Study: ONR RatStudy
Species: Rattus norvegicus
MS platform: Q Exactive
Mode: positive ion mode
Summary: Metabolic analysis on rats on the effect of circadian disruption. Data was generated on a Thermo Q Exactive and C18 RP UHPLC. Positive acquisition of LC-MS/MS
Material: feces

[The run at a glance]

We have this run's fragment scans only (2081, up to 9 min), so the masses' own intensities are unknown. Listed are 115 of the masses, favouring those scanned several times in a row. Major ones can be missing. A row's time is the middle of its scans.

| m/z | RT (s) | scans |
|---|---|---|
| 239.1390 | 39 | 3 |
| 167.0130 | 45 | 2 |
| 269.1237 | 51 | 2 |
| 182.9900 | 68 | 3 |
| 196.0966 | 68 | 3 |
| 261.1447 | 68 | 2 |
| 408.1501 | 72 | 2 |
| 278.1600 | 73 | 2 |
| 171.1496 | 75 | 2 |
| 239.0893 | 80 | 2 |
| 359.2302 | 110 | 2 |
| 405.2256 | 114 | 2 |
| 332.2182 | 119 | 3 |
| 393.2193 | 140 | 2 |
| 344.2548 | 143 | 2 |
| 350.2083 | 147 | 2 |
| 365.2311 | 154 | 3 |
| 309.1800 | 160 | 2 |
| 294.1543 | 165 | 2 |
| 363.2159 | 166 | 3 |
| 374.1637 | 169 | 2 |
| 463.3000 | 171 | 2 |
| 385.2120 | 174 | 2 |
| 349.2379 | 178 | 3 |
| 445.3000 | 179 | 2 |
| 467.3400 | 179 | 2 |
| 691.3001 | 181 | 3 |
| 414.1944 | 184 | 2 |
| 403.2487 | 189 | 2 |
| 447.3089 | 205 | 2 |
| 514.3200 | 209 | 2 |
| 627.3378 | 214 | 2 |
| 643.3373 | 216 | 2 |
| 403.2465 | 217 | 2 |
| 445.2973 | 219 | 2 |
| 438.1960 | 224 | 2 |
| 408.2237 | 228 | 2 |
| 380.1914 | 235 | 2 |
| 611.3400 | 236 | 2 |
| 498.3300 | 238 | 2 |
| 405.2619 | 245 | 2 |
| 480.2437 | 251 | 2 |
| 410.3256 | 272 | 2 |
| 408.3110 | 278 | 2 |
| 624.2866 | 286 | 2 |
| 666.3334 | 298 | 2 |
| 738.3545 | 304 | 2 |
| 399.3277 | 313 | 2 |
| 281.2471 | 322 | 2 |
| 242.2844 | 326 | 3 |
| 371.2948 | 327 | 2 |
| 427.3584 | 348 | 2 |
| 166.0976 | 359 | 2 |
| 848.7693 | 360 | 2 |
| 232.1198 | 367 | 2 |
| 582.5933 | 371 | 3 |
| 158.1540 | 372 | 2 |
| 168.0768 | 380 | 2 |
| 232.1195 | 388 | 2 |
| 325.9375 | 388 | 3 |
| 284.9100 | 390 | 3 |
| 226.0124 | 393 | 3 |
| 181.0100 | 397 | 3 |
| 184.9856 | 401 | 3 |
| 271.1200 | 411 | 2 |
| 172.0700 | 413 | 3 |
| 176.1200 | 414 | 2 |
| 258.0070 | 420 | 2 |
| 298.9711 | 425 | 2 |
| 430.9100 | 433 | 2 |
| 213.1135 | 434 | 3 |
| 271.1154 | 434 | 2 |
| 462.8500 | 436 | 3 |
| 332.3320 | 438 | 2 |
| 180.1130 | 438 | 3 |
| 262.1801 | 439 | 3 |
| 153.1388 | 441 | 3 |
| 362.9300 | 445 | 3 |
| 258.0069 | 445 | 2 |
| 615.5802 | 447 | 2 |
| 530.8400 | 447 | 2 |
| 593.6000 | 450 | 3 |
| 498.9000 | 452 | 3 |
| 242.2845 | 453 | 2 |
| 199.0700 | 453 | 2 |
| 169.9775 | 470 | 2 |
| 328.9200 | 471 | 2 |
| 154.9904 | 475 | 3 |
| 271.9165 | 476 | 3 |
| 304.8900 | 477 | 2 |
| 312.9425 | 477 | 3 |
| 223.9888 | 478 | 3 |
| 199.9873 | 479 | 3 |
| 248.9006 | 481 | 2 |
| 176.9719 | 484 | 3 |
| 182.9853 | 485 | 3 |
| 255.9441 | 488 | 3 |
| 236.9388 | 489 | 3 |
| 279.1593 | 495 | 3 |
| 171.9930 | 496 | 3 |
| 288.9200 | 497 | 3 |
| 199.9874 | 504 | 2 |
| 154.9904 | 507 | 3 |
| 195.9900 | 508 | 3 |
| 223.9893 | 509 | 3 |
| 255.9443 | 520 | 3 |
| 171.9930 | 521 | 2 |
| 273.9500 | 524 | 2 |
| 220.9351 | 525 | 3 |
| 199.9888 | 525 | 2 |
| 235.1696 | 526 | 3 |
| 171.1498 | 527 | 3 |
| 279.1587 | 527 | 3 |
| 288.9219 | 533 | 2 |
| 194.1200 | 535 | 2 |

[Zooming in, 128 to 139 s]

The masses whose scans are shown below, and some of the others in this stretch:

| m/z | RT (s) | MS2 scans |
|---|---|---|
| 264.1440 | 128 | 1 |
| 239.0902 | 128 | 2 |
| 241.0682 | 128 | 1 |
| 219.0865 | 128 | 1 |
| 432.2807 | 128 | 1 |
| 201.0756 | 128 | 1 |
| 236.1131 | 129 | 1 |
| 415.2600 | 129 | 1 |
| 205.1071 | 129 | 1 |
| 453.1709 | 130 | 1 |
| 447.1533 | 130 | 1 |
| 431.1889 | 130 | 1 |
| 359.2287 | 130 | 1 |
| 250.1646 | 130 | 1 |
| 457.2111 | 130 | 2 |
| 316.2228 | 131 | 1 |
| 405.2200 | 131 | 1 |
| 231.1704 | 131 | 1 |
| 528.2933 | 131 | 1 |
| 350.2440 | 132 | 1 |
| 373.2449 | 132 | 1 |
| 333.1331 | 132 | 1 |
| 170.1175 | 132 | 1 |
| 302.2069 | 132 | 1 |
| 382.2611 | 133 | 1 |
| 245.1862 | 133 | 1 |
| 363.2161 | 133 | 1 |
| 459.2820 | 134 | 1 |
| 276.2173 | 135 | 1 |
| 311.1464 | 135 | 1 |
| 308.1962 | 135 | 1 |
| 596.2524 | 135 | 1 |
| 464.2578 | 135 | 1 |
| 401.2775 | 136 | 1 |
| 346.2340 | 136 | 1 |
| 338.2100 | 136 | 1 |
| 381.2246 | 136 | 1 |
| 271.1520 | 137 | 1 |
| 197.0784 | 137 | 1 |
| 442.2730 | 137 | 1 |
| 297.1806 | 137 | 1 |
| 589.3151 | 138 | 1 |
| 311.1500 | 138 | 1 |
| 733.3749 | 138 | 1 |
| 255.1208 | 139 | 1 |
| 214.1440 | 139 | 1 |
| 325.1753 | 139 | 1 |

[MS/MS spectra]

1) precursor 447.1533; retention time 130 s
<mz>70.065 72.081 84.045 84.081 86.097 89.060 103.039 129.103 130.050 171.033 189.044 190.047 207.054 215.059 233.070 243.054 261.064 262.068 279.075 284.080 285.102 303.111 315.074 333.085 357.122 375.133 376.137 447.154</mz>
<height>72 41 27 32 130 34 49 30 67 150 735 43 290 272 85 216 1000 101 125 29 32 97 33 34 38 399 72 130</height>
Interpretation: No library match. No formula scored well. By mass alone: 130.050 C5H8NO3+, 86.097 C5H12N+, 70.065 C4H8N+.

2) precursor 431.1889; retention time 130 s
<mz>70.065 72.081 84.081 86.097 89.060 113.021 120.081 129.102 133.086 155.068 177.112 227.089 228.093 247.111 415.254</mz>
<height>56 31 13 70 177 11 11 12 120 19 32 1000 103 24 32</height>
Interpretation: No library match. No formula scored well. By mass alone: 89.060 C4H9O2+, 86.097 C5H12N+, 70.065 C4H8N+.

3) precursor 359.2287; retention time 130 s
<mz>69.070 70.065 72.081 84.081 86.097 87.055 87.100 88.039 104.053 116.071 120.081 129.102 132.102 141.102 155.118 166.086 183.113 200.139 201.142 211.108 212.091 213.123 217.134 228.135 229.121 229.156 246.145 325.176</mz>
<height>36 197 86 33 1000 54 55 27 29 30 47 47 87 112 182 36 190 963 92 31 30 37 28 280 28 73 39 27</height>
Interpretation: Fragments: 200.139 C9H18N3O2+, 86.097 C5H12N+. [M+H]+ of C16H30N4O5; a weak lead is Asn-Leu-Ile, CCC(C)C(NC(=O)C(CC(C)C)NC(=O)C(N)CC(N)=O)C(=O)O or something close to it. Estimated probability 0.52.

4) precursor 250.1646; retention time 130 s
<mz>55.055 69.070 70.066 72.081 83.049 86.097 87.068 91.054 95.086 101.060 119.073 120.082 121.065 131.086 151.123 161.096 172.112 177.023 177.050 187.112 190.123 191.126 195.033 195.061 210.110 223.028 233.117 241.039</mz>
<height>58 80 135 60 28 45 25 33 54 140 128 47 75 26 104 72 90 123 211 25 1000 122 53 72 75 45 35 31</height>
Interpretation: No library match. No formula scored well. By mass alone: 151.123 C9H15N2+, 72.081 C4H10N+, 70.066 C4H8N+, 69.070 C5H9+, 55.055 C4H7+.

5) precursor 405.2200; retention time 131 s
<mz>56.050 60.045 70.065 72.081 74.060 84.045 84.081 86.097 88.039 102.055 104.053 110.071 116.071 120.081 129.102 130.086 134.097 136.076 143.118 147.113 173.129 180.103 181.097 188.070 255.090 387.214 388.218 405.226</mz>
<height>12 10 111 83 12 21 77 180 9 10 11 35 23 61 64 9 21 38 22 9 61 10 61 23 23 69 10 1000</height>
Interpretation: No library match. Tentative formulas, best first: C22H33N2O3S+, score 0.10. By mass alone: 120.081 C8H10N+, 86.097 C5H12N+, 84.081 C5H10N+, 72.081 C4H10N+, 70.065 C4H8N+.

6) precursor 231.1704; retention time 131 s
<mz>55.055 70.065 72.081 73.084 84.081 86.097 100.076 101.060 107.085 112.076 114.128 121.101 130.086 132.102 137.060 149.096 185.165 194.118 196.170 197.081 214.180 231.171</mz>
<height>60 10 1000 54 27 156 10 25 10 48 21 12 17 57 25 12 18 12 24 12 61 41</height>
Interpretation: Fragments: 86.097 C5H12N+, 72.081 C4H10N+. Likely formula C11H22N2O3 ([M+H]+, ion C11H23N2O3+). Estimated probability 1.00.
Chance of each structure for C11H22N2O3 [M+H]+: Valylleucine, CC(C)CC(NC(=O)C(N)C(C)C)C(=O)O 12% | ValylIsoleucine, CCC(C)C(NC(=O)C(N)C(C)C)C(=O)O 7% | not listed 81%

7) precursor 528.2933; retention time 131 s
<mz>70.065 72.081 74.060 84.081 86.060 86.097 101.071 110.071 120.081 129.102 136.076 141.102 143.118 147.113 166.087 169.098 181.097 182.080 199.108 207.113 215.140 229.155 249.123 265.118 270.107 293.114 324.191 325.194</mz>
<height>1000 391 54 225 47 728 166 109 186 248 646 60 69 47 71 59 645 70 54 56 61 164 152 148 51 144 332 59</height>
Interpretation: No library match. No formula scored well. By mass alone: 120.081 C8H10N+, 86.097 C5H12N+, 84.081 C5H10N+, 72.081 C4H10N+, 70.065 C4H8N+.

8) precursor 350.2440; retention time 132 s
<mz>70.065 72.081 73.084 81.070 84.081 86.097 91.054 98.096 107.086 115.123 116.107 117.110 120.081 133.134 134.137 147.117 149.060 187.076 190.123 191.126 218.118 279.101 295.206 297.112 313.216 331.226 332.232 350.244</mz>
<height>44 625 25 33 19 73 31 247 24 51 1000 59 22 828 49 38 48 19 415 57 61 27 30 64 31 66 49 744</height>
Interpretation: Peaks explained: 133.134 C6H17N2O+, 116.107 C6H14NO+. Likely formula C19H31N3O3 ([M+H]+, ion C19H32N3O3+). Estimated probability 0.94.

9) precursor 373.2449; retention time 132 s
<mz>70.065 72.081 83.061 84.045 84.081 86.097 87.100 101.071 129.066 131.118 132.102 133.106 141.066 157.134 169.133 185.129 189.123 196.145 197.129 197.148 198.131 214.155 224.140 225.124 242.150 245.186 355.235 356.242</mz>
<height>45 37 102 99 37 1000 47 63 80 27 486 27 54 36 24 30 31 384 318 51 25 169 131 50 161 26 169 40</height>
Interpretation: Fragments: 196.145 C10H18N3O+, 132.102 C6H14NO2+, 86.097 C5H12N+. [M+H]+ of C17H32N4O5; a weak lead is Gln-Leu-Ile, CCC(C)C(NC(=O)C(CC(C)C)NC(=O)C(N)CCC(N)=O)C(=O)O or something close to it. Estimated probability 0.51.

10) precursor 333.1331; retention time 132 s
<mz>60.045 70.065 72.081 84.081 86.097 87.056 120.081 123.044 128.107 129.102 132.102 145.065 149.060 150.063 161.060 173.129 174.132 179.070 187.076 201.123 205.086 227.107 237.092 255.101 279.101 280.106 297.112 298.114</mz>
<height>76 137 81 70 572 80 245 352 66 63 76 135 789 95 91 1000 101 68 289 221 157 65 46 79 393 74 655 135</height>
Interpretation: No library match. No formula scored well. Losses from the precursor: 2 H2O to 297.112, 3 H2O to 279.101, C6H10O4 to 187.076. By mass alone: 120.081 C8H10N+, 87.056 C3H7N2O+, 86.097 C5H12N+, 72.081 C4H10N+, 70.065 C4H8N+.

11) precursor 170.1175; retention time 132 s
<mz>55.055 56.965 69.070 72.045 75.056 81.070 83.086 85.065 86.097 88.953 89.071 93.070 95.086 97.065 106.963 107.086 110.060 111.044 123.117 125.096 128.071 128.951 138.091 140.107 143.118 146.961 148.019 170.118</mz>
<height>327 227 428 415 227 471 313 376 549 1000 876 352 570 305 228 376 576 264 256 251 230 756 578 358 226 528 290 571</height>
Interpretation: Assigned product ions: 138.091 C8H12NO+, 110.060 C6H8NO+. Tentative composition C9H16NO2+. Estimated probability 0.70.

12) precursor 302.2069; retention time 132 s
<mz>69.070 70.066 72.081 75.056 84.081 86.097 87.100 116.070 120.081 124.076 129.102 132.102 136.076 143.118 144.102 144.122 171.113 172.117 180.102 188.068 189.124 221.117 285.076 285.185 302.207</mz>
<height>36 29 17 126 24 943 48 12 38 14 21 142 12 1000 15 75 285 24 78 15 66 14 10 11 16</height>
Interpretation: Assigned ions: 189.124 C8H17N2O3+, 171.113 C8H15N2O2+, 143.118 C7H15N2O+, 132.102 C6H14NO2+, 86.097 C5H12N+, 75.056 C2H7N2O+. Likely formula C14H27N3O4 ([M+H]+, ion C14H28N3O4+). Estimated probability 0.99.
Chance of each structure for C14H27N3O4 [M+H]+: Gly-Ile-Ile, CCC(C)C(NC(=O)C(NC(=O)CN)C(C)CC)C(=O)O 17% | Gly-Leu-Ile, CCC(C)C(NC(=O)C(CC(C)C)NC(=O)CN)C(=O)O 5% | Gly-Ile-Leu, CCC(C)C(NC(=O)CN)C(=O)NC(CC(C)C)C(=O)O 4% | not listed 74%

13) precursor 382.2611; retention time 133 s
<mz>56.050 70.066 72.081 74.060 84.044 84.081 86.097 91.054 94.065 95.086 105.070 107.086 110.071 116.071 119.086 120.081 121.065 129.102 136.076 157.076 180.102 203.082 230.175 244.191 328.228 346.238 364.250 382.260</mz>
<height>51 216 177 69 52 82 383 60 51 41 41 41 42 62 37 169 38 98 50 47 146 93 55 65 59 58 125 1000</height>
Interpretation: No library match. Tentative formulas, best first: C21H36NO5+, score 0.72. The first would be C21H35NO5 as [M+H]+. Under C21H36NO5+: peaks explained: 120.081 C8H10N+, 86.097 C5H12N+, 72.081 C4H10N+, 70.066 C4H8N+. Losses from the precursor: H2O to 364.250.

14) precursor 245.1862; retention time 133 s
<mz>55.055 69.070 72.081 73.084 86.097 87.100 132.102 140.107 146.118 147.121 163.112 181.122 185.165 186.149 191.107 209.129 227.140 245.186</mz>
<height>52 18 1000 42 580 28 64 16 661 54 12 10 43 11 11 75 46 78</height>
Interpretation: Fragment formulas: 146.118 C7H16NO2+, 132.102 C6H14NO2+, 86.097 C5H12N+, 72.081 C4H10N+. Likely formula C12H24N2O3 ([M+H]+, ion C12H25N2O3+). Estimated probability 1.00.

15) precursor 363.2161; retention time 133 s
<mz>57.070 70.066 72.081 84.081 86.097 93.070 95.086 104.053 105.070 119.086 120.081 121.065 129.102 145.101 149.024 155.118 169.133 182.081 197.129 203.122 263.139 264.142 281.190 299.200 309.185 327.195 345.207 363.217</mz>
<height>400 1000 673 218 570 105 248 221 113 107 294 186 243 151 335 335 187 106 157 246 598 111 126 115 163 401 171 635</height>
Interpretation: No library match. No formula scored well. Losses from the precursor: H2O to 345.207, 2 H2O to 327.195, 3 H2O to 309.185, CH2O2 + H2O to 299.200. By mass alone: 120.081 C8H10N+, 86.097 C5H12N+, 72.081 C4H10N+, 70.066 C4H8N+, 57.070 C4H9+.

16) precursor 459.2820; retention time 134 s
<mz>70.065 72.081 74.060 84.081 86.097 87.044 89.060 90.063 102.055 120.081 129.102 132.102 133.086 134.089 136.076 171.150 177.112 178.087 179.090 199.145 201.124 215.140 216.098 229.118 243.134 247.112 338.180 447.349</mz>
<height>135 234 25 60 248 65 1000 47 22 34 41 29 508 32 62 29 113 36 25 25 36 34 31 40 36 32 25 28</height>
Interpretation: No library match. No formula scored well. By mass alone: 89.060 C4H9O2+, 87.044 C4H7O2+, 86.097 C5H12N+, 72.081 C4H10N+, 70.065 C4H8N+.

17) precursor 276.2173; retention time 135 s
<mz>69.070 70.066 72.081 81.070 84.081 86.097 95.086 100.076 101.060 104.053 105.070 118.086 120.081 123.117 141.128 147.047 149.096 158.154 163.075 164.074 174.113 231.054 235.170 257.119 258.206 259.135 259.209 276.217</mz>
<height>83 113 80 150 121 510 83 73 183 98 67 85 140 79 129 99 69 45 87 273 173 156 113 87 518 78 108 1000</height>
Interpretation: Fragments: 258.206 C14H28NO3+, 174.113 C8H16NO3+, 101.060 C5H9O2+, 86.097 C5H12N+. Tentative composition C14H30NO4+. Estimated probability 0.50.

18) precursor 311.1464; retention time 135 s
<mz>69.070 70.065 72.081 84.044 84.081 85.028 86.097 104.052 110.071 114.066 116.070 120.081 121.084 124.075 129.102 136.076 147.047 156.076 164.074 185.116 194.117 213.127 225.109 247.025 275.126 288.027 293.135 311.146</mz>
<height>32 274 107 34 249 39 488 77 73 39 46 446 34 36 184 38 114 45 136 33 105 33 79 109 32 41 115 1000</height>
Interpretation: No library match. Tentative formulas, best first: C12H19N6O4+, score 0.62. The first would be C12H18N6O4 as [M+H]+. Under C12H19N6O4+: assigned ions: 293.135 C12H17N6O3+, 129.102 C6H13N2O+, 120.081 C8H10N+, 86.097 C5H12N+, 84.081 C5H10N+, 70.065 C4H8N+. Losses from the precursor: H2O to 293.135.

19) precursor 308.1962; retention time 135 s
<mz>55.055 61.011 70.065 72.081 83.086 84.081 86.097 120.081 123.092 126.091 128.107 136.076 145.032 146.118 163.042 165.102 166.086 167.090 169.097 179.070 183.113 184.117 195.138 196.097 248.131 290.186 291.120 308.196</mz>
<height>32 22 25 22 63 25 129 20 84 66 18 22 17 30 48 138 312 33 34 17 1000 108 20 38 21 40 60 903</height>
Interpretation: Fragments: 183.113 C9H15N2O2+, 166.086 C9H12NO2+. Tentative composition C16H26N3O3+. Estimated probability 0.66.

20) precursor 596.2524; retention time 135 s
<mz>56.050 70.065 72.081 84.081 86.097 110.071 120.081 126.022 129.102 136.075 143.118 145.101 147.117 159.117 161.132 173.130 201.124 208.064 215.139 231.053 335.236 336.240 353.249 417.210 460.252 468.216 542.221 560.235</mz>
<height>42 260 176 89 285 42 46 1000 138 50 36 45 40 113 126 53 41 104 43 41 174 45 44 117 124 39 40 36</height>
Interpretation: Peaks explained: 126.022 C2H8NO3S+, 86.097 C5H12N+, 70.065 C4H8N+. Likely formula C26H45NO10S2 ([M+H]+, ion C26H46NO10S2+). Estimated probability 0.92.

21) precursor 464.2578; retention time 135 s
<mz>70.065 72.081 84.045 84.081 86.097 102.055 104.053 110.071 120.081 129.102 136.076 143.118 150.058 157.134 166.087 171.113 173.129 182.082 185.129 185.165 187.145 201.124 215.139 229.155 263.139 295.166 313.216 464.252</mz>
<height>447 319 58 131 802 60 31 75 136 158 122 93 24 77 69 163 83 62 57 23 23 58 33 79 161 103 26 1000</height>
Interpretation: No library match. Tentative formulas, best first: C24H38N3O4S+, score 0.15. By mass alone: 120.081 C8H10N+, 86.097 C5H12N+, 84.081 C5H10N+, 72.081 C4H10N+, 70.065 C4H8N+.

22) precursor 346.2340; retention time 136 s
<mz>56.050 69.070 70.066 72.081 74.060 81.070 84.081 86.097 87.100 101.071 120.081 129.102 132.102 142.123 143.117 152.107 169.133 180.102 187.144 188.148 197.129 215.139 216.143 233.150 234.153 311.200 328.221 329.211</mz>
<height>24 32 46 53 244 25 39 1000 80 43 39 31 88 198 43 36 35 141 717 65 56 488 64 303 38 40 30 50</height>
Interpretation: Assigned product ions: 215.139 C10H19N2O3+, 187.144 C9H19N2O2+, 86.097 C5H12N+. The ion is C16H32N3O5+. Estimated probability 1.00. Likely class: Polypeptides.

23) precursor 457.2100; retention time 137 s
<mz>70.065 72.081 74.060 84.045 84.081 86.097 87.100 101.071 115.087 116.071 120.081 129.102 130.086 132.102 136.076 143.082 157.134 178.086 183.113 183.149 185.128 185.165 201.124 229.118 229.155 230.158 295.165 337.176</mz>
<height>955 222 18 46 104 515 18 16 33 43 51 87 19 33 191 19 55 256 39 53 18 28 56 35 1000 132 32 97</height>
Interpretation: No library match. No formula scored well. By mass alone: 157.134 C8H17N2O+, 86.097 C5H12N+, 84.081 C5H10N+, 72.081 C4H10N+, 70.065 C4H8N+.

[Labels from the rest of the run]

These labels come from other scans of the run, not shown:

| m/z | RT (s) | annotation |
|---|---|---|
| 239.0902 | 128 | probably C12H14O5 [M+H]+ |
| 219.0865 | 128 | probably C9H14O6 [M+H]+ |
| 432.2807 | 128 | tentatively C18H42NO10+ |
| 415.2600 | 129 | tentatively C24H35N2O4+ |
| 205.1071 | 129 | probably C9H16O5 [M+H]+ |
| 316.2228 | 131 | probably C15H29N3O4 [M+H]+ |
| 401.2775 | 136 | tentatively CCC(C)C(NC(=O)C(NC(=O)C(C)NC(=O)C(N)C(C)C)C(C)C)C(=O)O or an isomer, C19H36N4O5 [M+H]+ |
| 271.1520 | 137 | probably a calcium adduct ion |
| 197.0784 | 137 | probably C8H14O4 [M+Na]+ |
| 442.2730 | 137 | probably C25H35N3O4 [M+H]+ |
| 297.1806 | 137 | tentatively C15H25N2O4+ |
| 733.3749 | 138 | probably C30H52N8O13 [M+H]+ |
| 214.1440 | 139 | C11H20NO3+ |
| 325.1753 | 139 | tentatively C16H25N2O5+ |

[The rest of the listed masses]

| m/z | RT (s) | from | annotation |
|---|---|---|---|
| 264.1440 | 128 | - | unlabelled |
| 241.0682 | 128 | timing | probably [M+Na]+ of the molecule that gives 219.0865 (C9H14O6) |
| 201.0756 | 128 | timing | probably [M+H-H2O]+ of the molecule that gives 219.0865 (C9H14O6) |
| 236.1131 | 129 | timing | probably [M+NH4]+ of the molecule that gives 219.0865 (C9H14O6) |
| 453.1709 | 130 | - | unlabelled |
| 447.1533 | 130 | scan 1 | unlabelled |
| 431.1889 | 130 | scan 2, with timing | probably [2M+Na]+ of the molecule that gives 205.1071 (C9H16O5) |
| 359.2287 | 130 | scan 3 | tentatively Asn-Leu-Ile or an isomer, C16H30N4O5 [M+H]+ |
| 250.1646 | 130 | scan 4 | unlabelled |
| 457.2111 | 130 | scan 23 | unlabelled |
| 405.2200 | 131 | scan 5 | unlabelled |
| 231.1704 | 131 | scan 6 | probably C11H22N2O3 [M+H]+ |
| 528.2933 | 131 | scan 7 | unlabelled |
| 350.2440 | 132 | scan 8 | probably C19H31N3O3 [M+H]+ |
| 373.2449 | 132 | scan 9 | tentatively Gln-Leu-Ile or an isomer, C17H32N4O5 [M+H]+ |
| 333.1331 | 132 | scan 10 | unlabelled |
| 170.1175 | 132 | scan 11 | tentatively C9H16NO2+ |
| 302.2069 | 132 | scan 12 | probably C14H27N3O4 [M+H]+ |
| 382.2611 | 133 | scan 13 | unlabelled |
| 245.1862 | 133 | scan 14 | probably C12H24N2O3 [M+H]+ |
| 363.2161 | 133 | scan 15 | unlabelled |
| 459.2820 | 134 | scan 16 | unlabelled |
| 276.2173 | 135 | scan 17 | tentatively C14H30NO4+ |
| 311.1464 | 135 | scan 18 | unlabelled |
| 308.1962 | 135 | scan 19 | tentatively C16H26N3O3+ |
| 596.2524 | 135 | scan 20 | probably C26H45NO10S2 [M+H]+ |
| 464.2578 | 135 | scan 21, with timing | probably [M+Na]+ of the molecule that gives 442.2730 (C25H35N3O4) |
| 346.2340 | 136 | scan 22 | C16H32N3O5+ |
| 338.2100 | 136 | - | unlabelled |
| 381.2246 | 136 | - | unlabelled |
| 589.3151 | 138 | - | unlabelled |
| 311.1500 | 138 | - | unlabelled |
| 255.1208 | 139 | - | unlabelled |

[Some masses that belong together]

- At 128 s, 4 masses probably come from one molecule, C9H14O6: 219.0865 [M+H]+, 241.0682 [M+Na]+, 236.1131 [M+NH4]+ and 201.0756 [M+H-H2O]+.
- At 129 s, 2 masses probably come from one molecule, C9H16O5: 205.1071 [M+H]+ and 431.1889 [2M+Na]+.
- At 137 s, 2 masses probably come from one molecule, C25H35N3O4: 442.2730 [M+H]+ and 464.2578 [M+Na]+.